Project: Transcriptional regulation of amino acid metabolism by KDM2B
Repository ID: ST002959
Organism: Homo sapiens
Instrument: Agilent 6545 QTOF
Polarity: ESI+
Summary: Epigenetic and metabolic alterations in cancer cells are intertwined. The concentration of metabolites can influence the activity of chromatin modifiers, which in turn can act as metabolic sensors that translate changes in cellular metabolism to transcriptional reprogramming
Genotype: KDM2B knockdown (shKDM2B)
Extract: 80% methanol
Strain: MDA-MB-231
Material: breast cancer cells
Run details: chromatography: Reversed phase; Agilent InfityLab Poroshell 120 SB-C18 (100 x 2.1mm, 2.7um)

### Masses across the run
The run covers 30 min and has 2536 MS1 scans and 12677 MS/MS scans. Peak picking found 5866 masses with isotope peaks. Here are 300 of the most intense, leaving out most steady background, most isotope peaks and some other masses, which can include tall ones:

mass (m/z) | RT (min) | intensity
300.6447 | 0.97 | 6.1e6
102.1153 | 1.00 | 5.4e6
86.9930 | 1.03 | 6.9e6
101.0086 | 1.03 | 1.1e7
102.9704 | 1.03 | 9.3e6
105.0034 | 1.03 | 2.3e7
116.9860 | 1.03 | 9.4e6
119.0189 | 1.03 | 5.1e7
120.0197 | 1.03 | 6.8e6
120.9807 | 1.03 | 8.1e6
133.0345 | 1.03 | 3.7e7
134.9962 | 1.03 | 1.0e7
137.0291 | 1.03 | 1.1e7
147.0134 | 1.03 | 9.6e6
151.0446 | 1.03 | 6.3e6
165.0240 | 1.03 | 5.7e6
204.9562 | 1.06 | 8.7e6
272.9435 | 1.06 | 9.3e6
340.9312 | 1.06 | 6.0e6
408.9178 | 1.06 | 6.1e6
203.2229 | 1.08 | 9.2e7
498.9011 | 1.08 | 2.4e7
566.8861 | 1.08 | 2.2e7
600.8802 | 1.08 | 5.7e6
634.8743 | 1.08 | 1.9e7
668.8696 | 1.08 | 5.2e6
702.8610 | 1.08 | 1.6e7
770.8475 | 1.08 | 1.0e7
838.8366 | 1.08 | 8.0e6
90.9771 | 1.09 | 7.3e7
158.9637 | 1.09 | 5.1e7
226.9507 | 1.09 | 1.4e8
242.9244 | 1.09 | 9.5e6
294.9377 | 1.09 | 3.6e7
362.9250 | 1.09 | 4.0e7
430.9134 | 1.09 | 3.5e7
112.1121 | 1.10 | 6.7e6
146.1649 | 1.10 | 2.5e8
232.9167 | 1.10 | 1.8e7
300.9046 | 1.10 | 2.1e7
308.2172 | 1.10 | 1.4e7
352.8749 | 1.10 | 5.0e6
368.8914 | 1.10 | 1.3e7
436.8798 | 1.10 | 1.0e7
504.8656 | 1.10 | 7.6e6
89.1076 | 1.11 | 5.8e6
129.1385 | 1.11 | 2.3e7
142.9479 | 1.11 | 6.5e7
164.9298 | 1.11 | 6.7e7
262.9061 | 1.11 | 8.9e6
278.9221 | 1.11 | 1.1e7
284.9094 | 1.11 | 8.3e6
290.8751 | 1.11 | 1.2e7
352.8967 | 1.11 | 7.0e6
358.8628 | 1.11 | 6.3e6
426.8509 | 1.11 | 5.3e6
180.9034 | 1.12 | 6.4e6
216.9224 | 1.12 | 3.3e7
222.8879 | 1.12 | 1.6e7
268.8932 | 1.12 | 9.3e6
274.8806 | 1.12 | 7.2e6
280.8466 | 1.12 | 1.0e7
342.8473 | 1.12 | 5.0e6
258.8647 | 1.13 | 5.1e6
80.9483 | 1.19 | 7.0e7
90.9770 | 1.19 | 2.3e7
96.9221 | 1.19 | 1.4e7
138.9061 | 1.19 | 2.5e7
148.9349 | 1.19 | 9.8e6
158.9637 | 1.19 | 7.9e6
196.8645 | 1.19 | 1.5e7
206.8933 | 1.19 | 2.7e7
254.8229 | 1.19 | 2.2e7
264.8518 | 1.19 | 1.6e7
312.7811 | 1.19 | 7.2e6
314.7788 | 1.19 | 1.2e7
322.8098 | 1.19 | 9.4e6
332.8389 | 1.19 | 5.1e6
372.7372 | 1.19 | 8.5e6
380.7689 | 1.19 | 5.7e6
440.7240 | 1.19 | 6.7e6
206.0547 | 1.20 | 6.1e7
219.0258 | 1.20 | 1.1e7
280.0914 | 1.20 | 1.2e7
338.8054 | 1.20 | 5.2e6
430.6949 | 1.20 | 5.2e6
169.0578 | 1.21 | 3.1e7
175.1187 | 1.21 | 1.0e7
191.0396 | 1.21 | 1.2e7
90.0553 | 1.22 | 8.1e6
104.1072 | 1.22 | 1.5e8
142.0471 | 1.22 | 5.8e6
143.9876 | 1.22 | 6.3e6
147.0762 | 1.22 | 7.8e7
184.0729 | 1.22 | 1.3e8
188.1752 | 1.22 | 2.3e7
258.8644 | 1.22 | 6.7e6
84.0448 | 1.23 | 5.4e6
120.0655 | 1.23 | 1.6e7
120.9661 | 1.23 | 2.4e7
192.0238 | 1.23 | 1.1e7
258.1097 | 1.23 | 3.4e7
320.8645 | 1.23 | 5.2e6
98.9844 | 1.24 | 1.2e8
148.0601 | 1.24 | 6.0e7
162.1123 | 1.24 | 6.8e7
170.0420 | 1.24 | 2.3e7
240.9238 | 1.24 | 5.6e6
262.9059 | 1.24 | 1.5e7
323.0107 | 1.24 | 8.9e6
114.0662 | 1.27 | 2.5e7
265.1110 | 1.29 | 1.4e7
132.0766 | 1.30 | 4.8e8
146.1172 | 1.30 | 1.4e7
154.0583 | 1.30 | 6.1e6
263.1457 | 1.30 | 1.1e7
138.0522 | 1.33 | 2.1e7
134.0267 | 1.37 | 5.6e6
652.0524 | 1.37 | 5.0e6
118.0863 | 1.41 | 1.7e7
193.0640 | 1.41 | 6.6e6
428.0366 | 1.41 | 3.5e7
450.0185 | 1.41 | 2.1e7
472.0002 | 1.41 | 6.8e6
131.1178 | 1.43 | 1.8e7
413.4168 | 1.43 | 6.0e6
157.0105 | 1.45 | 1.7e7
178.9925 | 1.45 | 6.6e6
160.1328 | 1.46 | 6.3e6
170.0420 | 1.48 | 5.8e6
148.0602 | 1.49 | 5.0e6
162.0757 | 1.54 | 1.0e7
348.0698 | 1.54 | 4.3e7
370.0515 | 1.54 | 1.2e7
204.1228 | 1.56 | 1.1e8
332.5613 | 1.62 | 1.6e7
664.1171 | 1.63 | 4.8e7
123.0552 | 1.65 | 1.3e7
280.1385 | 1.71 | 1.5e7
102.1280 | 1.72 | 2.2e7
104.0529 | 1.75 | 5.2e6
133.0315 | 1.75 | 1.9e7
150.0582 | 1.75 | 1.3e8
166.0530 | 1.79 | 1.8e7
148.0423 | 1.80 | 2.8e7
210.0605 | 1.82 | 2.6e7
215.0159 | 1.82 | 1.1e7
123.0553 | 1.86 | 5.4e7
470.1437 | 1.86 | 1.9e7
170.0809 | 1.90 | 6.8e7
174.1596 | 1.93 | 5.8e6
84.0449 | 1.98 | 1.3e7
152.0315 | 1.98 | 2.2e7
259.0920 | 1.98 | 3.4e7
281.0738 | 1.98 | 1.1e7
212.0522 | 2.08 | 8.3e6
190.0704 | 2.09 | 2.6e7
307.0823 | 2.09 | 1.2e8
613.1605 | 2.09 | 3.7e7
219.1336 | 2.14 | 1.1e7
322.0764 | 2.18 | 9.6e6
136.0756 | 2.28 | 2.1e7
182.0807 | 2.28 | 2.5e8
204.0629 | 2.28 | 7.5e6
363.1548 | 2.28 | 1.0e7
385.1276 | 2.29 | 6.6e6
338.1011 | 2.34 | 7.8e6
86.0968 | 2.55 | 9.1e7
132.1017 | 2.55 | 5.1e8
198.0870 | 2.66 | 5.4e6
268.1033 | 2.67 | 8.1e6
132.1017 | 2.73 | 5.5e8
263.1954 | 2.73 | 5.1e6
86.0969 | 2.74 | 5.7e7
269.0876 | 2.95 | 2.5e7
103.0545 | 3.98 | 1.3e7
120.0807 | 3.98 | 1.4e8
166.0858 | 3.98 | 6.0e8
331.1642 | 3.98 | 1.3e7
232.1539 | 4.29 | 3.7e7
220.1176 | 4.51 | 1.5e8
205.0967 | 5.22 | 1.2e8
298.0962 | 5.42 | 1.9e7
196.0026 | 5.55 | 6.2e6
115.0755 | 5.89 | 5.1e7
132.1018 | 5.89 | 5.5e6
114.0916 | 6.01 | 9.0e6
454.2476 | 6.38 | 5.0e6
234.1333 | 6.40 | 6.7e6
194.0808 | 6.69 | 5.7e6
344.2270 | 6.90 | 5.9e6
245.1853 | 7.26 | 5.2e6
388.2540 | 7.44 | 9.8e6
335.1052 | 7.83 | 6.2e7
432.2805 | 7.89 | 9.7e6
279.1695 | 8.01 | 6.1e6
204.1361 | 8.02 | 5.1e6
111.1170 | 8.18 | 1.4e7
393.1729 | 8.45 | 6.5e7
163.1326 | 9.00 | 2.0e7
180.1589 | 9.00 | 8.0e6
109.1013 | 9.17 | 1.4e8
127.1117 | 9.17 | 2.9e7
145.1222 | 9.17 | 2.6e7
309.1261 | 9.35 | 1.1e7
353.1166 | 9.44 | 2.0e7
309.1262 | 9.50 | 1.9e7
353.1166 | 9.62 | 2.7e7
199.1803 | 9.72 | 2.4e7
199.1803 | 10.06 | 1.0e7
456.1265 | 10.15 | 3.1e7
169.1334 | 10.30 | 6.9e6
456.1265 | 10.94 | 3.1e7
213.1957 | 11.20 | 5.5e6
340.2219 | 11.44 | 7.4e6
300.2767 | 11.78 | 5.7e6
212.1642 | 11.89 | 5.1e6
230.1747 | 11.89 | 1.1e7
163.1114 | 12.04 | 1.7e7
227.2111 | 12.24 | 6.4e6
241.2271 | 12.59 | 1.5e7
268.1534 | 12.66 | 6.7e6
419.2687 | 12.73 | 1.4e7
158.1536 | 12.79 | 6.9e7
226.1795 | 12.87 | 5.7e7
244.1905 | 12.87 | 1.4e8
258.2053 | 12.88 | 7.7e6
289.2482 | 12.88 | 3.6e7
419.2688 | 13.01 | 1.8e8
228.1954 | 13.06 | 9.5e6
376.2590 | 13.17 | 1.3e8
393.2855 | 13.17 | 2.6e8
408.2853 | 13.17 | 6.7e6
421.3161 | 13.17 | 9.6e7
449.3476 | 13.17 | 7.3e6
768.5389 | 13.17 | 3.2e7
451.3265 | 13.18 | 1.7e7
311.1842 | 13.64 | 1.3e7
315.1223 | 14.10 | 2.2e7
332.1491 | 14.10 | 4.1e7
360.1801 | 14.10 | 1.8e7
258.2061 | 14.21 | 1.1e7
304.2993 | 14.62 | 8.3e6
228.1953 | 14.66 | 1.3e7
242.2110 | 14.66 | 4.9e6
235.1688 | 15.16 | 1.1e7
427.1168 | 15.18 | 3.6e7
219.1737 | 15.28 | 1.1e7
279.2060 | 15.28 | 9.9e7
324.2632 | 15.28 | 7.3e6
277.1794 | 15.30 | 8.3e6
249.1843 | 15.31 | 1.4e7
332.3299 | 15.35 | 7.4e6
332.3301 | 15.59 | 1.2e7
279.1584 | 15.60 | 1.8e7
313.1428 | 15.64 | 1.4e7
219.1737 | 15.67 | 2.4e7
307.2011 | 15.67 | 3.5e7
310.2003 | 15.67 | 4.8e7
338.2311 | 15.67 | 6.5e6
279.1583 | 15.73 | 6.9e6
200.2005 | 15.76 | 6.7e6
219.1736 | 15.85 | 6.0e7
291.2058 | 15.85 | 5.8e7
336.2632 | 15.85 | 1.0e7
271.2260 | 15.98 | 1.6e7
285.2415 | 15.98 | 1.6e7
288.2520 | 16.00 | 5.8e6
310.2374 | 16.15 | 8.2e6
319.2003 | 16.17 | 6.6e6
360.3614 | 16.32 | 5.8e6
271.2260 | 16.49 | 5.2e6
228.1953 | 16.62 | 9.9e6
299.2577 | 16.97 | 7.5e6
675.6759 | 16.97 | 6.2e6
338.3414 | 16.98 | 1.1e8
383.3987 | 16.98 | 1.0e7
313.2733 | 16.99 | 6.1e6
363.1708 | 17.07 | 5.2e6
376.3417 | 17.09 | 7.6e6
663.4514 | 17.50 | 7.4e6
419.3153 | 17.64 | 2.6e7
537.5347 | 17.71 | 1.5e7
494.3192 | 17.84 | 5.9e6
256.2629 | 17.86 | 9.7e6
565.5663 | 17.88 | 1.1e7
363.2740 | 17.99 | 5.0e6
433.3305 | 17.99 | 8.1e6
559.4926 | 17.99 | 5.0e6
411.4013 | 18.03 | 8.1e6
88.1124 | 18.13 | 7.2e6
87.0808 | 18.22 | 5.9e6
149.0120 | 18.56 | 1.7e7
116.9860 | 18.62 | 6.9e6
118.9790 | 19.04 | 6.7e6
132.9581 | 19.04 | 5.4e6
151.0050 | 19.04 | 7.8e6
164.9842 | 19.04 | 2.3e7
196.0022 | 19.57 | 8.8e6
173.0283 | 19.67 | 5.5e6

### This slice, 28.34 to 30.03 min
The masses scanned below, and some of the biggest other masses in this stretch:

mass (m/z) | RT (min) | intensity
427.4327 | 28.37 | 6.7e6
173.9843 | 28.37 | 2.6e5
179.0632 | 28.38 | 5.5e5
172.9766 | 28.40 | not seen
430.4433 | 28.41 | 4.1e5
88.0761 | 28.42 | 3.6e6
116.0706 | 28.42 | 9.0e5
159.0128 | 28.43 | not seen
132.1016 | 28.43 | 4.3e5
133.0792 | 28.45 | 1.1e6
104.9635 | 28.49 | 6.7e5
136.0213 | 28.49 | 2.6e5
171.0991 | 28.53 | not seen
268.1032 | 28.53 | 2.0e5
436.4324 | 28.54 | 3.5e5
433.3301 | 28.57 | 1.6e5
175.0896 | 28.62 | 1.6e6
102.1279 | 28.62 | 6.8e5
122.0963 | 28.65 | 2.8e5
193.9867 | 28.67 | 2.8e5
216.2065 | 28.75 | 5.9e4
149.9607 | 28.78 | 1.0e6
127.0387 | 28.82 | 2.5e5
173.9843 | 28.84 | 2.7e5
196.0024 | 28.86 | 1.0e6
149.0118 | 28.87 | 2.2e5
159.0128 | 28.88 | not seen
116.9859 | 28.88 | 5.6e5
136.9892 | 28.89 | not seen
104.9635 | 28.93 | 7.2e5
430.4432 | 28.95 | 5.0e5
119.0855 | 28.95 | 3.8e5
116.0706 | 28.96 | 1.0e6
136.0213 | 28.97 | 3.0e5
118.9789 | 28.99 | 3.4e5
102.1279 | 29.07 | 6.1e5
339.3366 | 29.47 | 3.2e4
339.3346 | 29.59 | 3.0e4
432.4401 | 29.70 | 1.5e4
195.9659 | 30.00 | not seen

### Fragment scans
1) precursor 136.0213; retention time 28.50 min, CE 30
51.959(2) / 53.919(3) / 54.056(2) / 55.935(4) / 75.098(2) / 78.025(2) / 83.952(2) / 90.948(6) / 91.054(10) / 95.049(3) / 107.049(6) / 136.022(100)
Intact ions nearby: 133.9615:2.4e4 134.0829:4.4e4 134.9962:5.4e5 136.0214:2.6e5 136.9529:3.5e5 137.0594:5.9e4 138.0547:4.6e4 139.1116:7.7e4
Tentative composition C7H6NS+. This scan alone may not settle the call.

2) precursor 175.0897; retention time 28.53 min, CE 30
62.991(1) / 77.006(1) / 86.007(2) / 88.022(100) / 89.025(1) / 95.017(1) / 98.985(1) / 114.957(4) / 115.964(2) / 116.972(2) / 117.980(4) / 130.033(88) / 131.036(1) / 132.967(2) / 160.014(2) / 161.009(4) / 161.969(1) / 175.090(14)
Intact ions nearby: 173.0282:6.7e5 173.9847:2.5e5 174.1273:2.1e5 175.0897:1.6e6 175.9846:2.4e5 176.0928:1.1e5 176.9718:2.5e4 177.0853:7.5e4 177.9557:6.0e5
Likely formula C7H14N2OS ([M+H]+, ion C7H15N2OS+). Confidence 0.89.
Chance of each structure for C7H14N2OS [M+H]+: N,N-dimethylmorpholine-4-carbothioamide, CN(C)C(=S)N1CCOCC1, p=36% | not listed, p=64%
Assigned peaks: m/z 88.022 C3H6NS+ loss of C4H9NO | m/z 130.033 C5H8NOS+ loss of C2H7N | m/z 175.090 precursor

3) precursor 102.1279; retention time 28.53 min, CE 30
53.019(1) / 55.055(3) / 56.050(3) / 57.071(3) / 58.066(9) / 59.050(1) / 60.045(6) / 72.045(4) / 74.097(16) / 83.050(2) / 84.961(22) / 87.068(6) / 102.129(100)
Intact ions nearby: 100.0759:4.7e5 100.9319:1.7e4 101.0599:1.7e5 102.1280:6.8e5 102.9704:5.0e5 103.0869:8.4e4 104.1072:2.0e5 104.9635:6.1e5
Tentative composition C6H16N+.

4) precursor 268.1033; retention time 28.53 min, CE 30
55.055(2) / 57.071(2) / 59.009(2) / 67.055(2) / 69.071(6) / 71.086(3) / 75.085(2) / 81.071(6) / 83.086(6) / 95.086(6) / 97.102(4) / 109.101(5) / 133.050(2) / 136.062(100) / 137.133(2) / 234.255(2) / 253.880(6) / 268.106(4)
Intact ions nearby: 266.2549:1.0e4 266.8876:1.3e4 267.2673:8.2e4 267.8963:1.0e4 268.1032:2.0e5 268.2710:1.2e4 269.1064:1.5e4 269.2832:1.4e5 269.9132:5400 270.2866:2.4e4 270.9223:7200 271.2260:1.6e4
Tentatively Adenosine, Nc1ncnc2c1ncn2C1OC(CO)C(O)C1O (C10H13N5O4, [M+H]+). Confidence 0.54. Class: Purine nucleosides.
Chance of each structure for C10H13N5O4 [M+H]+: Adenosine, Nc1ncnc2c1ncn2C1OC(CO)C(O)C1O, p=54% | not listed, p=46%
Assigned peaks: m/z 69.071 C5H9+ | m/z 81.071 C6H9+ | m/z 83.086 C6H11+ | m/z 95.086 C7H11+ | m/z 136.062 C5H6N5+ | m/z 268.106 precursor

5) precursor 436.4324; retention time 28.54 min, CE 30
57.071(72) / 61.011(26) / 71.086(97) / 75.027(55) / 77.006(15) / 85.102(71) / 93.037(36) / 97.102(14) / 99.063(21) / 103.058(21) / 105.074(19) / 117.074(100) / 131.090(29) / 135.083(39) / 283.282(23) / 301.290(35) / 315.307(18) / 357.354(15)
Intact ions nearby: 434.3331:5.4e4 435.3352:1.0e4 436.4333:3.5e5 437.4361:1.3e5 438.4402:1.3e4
By mass alone: 97.102 C7H13+, 85.102 C6H13+, 71.086 C5H11+.

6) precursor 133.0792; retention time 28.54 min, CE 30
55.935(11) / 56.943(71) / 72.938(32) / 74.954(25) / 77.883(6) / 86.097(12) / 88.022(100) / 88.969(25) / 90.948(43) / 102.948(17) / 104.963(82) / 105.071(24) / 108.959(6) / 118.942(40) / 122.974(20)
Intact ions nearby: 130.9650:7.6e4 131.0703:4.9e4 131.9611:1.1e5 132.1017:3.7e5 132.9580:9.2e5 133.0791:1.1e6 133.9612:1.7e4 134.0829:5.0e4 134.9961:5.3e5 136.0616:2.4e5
Tentative composition C5H13N2S+. Much of the strong signal is not assigned to this ion.

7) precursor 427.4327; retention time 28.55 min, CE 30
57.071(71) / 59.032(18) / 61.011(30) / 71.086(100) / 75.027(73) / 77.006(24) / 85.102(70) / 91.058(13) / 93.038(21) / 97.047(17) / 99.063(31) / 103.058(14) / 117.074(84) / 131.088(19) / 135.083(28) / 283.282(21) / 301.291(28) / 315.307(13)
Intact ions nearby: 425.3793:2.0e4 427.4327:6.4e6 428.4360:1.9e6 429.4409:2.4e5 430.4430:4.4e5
By mass alone: 85.102 C6H13+, 71.086 C5H11+.

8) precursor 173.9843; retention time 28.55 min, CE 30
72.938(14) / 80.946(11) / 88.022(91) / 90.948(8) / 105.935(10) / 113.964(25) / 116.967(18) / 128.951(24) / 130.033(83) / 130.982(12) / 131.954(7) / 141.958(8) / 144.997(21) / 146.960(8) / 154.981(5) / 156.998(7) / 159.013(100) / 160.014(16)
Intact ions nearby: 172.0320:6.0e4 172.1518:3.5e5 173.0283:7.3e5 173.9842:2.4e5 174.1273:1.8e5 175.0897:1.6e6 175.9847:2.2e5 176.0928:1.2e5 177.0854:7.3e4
Reads as inorganic or metal-containing ion. Confidence 0.80.

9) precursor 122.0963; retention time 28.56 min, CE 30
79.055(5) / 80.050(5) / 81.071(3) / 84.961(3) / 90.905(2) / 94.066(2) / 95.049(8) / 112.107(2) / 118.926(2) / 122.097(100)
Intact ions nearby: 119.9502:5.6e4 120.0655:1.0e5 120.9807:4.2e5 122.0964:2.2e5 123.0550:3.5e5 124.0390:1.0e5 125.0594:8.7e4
Tentative composition C8H12N+.

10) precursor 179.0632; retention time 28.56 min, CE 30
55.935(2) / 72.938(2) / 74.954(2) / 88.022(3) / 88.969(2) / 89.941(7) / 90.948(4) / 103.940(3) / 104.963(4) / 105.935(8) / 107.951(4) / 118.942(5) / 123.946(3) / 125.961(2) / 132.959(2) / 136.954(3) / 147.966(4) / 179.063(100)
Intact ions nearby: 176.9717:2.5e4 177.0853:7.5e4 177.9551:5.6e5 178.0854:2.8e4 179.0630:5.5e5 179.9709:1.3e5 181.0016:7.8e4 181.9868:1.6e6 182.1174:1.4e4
Reads as inorganic or metal-containing ion. Confidence 0.80.

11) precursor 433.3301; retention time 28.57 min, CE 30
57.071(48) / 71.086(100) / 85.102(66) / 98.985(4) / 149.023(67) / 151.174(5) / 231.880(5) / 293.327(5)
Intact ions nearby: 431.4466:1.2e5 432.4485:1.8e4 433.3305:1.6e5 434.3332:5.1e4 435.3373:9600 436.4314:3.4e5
Likely formula C27H44O4 ([M+H]+, ion C27H45O4+). Confidence 0.92. Class: Benzene and substituted derivatives.
Chance of each structure for C27H44O4 [M+H]+: CC(C)CCCCCCCOC(=O)c1ccccc1C(=O)OCCCCCCC(C)C, p=14% | 2-O-decyl 1-O-nonyl benzene-1,2-dicarboxylate, CCCCCCCCCCOC(=O)c1ccccc1C(=O)OCCCCCCCCC, p=9% | not listed, p=77%
Assigned peaks: m/z 57.071 C4H9+ | m/z 71.086 C5H11+ | m/z 85.102 C6H13+ | m/z 149.023 C8H5O3+

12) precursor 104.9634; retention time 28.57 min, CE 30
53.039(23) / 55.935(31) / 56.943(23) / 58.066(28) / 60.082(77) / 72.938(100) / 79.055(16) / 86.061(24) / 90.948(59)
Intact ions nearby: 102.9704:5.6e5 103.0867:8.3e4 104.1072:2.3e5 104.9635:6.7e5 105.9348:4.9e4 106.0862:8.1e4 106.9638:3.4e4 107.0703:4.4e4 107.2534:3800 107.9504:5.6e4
Likely iron adduct ion: FeCH5O2+. Confidence 0.97.

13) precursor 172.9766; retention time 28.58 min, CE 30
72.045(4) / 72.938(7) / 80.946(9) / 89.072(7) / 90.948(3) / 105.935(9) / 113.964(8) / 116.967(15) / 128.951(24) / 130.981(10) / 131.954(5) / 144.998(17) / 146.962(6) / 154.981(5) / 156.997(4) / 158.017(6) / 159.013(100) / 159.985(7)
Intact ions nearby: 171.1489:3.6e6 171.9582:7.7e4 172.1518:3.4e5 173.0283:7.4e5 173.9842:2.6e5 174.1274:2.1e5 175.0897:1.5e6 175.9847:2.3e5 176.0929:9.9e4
Reads as inorganic or metal-containing ion. Confidence 0.80.

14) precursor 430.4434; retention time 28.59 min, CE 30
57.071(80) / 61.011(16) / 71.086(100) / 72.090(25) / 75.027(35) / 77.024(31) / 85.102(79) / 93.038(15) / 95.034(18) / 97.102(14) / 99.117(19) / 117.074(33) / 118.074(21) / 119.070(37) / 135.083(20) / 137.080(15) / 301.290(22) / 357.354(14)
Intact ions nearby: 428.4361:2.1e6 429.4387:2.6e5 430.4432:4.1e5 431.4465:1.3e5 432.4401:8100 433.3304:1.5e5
By mass alone: 119.070 C5H11O3+, 99.117 C7H15+, 97.102 C7H13+, 85.102 C6H13+, 77.024 C2H5O3+, 71.086 C5H11+.

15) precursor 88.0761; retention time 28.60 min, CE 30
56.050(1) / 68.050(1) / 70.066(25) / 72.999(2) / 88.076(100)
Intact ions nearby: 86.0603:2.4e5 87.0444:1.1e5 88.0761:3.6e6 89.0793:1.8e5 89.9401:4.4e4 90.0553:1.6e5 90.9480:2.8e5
Ion formula C4H10NO+; adduct and structure open. Confidence 0.92.
Chance of each structure: Diethanolamine, OCCNCCO as [M+H-H2O]+, p=28% | 1,2-dimethylaziridin-2-ol, CN1CC1(C)O as [M+H]+, p=5% | 2-(1-Aziridinyl)ethanol, OCCN1CC1 as [M+H]+, p=4% | not listed, p=63%
Assigned peaks: m/z 70.066 C4H8N+ loss of H2O | m/z 88.076 precursor

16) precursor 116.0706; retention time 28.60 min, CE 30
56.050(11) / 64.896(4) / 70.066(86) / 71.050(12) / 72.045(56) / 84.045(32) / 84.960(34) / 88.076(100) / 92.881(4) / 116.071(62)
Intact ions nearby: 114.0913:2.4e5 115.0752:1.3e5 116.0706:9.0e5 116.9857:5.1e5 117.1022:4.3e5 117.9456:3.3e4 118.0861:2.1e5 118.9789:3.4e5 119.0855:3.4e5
Likely formula C5H9NO2 ([M+H]+, ion C5H10NO2+). Confidence 0.77.
Assigned peaks: m/z 56.050 C3H6N+ loss of C2H4O2 | m/z 70.066 C4H8N+ loss of CH2O2 | m/z 71.050 C4H7O+ loss of CH3NO | m/z 72.045 C3H6NO+ loss of C2H4O | m/z 84.045 C4H6NO+ loss of CH4O | m/z 88.076 C4H10NO+ loss of CO | m/z 116.071 precursor

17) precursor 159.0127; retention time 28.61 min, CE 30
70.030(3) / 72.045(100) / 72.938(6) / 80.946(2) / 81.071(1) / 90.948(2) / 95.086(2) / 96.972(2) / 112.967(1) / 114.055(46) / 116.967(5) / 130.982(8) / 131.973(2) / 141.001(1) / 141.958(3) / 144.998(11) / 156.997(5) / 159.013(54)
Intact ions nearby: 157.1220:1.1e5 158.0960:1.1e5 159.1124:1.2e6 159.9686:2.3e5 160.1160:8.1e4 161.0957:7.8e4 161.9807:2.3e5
Reads as inorganic or metal-containing ion. This scan alone may not settle the call. Confidence 0.78.

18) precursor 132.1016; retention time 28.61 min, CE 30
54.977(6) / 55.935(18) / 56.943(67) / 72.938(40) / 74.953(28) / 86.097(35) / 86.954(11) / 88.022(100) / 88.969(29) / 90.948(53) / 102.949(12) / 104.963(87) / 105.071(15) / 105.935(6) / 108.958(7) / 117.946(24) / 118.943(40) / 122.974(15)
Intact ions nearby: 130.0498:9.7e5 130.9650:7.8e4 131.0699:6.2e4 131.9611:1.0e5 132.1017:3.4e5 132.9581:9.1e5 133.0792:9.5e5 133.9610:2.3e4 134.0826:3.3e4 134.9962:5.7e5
Ion formula C6H14NO2+; adduct and structure open. Much of the strong signal is not assigned to this ion.

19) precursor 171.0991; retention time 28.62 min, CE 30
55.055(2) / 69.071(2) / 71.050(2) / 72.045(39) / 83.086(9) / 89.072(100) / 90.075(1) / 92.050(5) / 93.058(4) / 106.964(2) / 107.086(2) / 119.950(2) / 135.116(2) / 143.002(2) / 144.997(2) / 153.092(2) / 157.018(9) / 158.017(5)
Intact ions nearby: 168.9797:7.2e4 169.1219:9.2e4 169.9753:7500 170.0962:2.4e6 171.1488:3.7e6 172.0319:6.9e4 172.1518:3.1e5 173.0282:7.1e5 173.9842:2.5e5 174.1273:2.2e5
Tentative composition C12H12N+. What was isolated is the M+1 isotope of that ion.

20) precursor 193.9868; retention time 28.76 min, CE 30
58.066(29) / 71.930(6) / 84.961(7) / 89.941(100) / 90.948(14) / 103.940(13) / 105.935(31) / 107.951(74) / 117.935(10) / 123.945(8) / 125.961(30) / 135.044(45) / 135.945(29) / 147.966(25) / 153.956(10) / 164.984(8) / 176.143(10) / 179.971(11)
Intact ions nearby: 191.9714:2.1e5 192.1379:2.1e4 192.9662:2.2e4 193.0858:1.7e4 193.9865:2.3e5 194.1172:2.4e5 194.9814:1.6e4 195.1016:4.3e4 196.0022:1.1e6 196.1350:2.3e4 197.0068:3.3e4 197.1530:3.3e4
Reads as inorganic or metal-containing ion. Confidence 0.80. The spectrum may be mixed.

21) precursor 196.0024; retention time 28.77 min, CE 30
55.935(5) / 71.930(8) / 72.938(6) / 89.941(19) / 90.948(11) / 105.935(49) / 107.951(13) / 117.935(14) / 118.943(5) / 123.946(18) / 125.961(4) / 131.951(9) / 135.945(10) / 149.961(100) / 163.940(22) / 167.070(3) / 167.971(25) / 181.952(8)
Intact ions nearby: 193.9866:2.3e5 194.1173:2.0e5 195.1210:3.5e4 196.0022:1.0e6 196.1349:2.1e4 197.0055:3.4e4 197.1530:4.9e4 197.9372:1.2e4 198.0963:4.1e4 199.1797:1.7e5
Reads as inorganic or metal-containing ion. Confidence 0.80.

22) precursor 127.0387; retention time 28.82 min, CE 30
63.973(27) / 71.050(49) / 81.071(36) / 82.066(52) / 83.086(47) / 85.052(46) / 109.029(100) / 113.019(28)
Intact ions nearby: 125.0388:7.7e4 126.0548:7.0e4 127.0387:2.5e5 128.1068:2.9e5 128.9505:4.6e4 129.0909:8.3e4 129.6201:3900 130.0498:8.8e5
Tentative composition C6H7O3+.

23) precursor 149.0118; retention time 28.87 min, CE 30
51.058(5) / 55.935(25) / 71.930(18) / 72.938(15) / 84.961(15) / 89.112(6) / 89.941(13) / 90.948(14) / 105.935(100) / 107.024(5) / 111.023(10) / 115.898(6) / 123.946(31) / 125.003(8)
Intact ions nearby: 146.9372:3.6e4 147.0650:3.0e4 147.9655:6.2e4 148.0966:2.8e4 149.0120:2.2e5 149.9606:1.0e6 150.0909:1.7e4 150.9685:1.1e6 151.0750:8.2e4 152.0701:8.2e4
Reads as inorganic or metal-containing ion. Confidence 0.80.

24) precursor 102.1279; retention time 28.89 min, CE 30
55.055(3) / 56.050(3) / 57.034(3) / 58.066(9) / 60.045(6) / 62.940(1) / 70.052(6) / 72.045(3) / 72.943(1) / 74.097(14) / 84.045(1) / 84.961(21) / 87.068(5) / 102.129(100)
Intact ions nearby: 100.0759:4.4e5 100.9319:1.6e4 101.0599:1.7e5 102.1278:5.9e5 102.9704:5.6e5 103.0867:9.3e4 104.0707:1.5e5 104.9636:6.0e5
Tentative composition C6H16N+.

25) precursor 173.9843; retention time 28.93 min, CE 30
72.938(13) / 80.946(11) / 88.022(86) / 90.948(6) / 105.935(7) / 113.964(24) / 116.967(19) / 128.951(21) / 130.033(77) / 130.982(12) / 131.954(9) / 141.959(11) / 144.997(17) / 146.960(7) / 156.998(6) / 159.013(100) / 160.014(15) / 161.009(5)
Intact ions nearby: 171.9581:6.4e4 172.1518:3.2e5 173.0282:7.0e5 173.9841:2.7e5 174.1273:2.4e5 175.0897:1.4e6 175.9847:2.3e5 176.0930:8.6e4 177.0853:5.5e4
Reads as inorganic or metal-containing ion. Confidence 0.80.

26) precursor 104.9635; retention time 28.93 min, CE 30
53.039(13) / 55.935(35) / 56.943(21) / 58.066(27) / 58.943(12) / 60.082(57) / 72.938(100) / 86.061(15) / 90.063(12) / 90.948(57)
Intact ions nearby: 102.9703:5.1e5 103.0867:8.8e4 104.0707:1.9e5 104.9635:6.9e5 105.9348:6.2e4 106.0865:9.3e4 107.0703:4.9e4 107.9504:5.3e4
Likely iron adduct ion: FeCH5O2+. Confidence 0.97.

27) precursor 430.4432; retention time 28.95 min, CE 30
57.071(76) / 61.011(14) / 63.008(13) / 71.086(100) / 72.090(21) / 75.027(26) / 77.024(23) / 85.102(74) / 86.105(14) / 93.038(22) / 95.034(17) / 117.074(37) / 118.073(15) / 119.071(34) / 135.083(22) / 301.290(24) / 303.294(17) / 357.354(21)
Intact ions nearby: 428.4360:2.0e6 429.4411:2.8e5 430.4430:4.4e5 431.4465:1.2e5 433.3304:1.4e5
By mass alone: 119.071 C5H11O3+, 85.102 C6H13+, 77.024 C2H5O3+.

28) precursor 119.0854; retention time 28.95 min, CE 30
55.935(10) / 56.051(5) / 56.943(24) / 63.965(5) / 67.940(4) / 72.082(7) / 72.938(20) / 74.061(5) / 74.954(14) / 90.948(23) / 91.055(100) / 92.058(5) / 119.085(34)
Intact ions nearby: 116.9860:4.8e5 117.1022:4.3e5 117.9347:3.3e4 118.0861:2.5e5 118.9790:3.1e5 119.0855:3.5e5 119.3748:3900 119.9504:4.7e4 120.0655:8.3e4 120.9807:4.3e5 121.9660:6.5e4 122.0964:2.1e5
Losses from the precursor: C2H4 to 91.055.

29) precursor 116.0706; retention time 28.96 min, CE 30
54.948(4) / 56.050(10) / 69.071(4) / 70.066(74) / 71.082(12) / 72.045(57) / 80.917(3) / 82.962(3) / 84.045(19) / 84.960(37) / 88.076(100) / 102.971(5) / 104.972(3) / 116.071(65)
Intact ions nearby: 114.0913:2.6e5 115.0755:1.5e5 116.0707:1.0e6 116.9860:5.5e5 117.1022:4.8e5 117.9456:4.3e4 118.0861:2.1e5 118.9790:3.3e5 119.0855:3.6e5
Likely formula C5H9NO2 ([M+H]+, ion C5H10NO2+). Confidence 0.76.
Assigned peaks: m/z 56.050 C3H6N+ loss of C2H4O2 | m/z 70.066 C4H8N+ loss of CH2O2 | m/z 72.045 C3H6NO+ loss of C2H4O | m/z 84.045 C4H6NO+ loss of CH4O | m/z 88.076 C4H10NO+ loss of CO | m/z 116.071 precursor

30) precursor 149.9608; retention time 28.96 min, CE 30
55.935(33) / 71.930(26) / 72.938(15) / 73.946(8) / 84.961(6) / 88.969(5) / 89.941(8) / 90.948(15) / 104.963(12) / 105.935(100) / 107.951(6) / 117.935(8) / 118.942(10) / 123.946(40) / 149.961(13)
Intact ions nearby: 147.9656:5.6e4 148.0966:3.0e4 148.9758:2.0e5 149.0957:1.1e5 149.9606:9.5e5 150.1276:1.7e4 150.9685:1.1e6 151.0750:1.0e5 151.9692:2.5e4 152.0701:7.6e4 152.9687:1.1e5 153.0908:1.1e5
Reads as inorganic or metal-containing ion. Confidence 0.80.

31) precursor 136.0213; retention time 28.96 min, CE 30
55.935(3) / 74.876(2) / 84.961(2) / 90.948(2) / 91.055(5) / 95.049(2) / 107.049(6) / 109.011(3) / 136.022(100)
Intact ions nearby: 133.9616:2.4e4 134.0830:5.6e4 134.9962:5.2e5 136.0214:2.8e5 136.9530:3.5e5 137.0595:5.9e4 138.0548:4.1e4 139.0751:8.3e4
Tentative composition C7H6NS+.

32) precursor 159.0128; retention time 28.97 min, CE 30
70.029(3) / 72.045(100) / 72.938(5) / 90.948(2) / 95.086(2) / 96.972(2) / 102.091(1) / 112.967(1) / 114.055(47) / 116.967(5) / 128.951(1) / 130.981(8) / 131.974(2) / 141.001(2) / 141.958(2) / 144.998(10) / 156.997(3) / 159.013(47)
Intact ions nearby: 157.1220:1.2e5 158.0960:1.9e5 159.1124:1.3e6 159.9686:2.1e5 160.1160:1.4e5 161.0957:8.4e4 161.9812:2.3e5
Reads as inorganic or metal-containing ion. This scan alone may not settle the call. Confidence 0.78.

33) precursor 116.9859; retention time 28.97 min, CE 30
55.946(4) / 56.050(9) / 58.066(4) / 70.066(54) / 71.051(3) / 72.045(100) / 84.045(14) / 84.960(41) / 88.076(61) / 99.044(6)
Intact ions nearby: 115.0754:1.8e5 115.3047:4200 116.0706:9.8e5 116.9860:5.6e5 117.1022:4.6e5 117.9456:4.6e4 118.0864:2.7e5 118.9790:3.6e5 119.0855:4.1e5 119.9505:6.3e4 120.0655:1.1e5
Losses from the precursor: CH4O to 84.960.

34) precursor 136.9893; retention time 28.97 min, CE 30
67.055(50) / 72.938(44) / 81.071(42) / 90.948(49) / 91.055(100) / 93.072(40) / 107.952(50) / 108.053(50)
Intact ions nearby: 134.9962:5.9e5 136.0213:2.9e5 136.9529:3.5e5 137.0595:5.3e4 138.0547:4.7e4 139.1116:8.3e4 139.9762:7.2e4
Reads as inorganic or metal-containing ion. This scan alone may not settle the call. Confidence 0.78.

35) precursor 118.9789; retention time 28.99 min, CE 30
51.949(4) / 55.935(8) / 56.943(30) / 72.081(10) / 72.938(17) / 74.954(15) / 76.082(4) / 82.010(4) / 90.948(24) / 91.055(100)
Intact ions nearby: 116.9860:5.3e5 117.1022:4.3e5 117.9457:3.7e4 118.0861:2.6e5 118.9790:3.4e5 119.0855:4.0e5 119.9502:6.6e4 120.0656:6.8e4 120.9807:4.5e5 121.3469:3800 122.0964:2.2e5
Reads as inorganic or metal-containing ion. Confidence 0.80. The spectrum may be mixed.

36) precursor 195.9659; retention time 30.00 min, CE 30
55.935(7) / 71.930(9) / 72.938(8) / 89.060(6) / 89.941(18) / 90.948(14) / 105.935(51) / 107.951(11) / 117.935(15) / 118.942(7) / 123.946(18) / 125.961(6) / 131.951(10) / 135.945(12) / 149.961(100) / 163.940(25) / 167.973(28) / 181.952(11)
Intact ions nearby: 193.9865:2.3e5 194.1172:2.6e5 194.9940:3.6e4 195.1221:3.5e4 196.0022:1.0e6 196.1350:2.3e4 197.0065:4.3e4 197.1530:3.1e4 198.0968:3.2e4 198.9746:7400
Reads as inorganic or metal-containing ion. Confidence 0.80.

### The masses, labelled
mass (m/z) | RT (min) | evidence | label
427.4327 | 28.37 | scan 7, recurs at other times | unknown (perhaps background, or a peak's tail)
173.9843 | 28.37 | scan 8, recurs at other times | probably an inorganic or metal-containing ion (perhaps background, or a peak's tail)
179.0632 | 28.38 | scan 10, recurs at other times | probably an inorganic or metal-containing ion (perhaps background, or a peak's tail)
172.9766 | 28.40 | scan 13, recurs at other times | probably an inorganic or metal-containing ion (not in the survey scan, so doubtful) (perhaps background, or a peak's tail)
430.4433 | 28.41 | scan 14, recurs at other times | unknown (perhaps background, or a peak's tail)
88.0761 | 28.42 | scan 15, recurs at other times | C4H10NO+ (perhaps background, or a peak's tail)
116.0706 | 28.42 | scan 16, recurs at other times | probably C5H9NO2 [M+H]+ (perhaps background, or a peak's tail)
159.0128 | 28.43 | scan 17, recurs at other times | probably an inorganic or metal-containing ion (not in the survey scan, so doubtful) (perhaps background, or a peak's tail)
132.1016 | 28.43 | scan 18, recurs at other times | probably C6H14NO2+ (the spectrum may be mixed) (perhaps background, or a peak's tail)
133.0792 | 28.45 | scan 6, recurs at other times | tentatively C5H13N2S+ (the spectrum may be mixed) (perhaps background, or a peak's tail)
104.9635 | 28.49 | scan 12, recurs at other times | probably an iron adduct ion (perhaps background, or a peak's tail)
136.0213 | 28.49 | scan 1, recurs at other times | tentatively C7H6NS+ (perhaps background, or a peak's tail)
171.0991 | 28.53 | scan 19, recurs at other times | perhaps an isotope peak of C12H12N+ (not in the survey scan, so doubtful) (perhaps background, or a peak's tail)
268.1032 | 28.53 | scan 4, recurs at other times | tentatively Adenosine, C10H13N5O4 [M+H]+ (perhaps background, or a peak's tail)
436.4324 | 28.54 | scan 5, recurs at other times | unknown (perhaps background, or a peak's tail)
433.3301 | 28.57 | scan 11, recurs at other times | probably C27H44O4 [M+H]+ (perhaps background, or a peak's tail)
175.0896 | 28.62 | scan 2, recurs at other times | probably C7H14N2OS [M+H]+ (perhaps background, or a peak's tail)
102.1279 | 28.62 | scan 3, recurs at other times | tentatively C6H16N+ (perhaps background, or a peak's tail)
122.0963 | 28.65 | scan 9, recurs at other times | tentatively C8H12N+ (perhaps background, or a peak's tail)
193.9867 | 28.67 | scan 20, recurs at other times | probably an inorganic or metal-containing ion (perhaps background, or a peak's tail)
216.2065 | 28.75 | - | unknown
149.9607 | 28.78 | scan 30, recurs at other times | probably an inorganic or metal-containing ion (perhaps background, or a peak's tail)
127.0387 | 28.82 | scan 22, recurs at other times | tentatively C6H7O3+ (perhaps background, or a peak's tail)
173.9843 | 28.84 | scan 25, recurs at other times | probably an inorganic or metal-containing ion (perhaps background, or a peak's tail)
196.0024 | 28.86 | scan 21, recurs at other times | probably an inorganic or metal-containing ion (perhaps background, or a peak's tail)
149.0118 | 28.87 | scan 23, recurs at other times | probably an inorganic or metal-containing ion (perhaps background, or a peak's tail)
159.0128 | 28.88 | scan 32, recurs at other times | probably an inorganic or metal-containing ion (not in the survey scan, so doubtful) (perhaps background, or a peak's tail)
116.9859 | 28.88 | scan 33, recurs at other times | unknown (perhaps background, or a peak's tail)
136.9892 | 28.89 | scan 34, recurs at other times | probably an inorganic or metal-containing ion (not in the survey scan, so doubtful) (perhaps background, or a peak's tail)
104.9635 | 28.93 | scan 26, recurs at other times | probably an iron adduct ion (perhaps background, or a peak's tail)
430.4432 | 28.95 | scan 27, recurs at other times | unknown (perhaps background, or a peak's tail)
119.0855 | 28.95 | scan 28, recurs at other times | unknown (perhaps background, or a peak's tail)
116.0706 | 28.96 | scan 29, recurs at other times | probably C5H9NO2 [M+H]+ (perhaps background, or a peak's tail)
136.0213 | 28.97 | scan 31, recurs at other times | tentatively C7H6NS+ (perhaps background, or a peak's tail)
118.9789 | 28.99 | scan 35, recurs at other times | probably an inorganic or metal-containing ion (perhaps background, or a peak's tail)
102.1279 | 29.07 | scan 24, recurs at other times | tentatively C6H16N+ (perhaps background, or a peak's tail)
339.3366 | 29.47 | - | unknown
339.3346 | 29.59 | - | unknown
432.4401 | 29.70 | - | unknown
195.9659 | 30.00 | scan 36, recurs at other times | probably an inorganic or metal-containing ion (not in the survey scan, so doubtful) (perhaps background, or a peak's tail)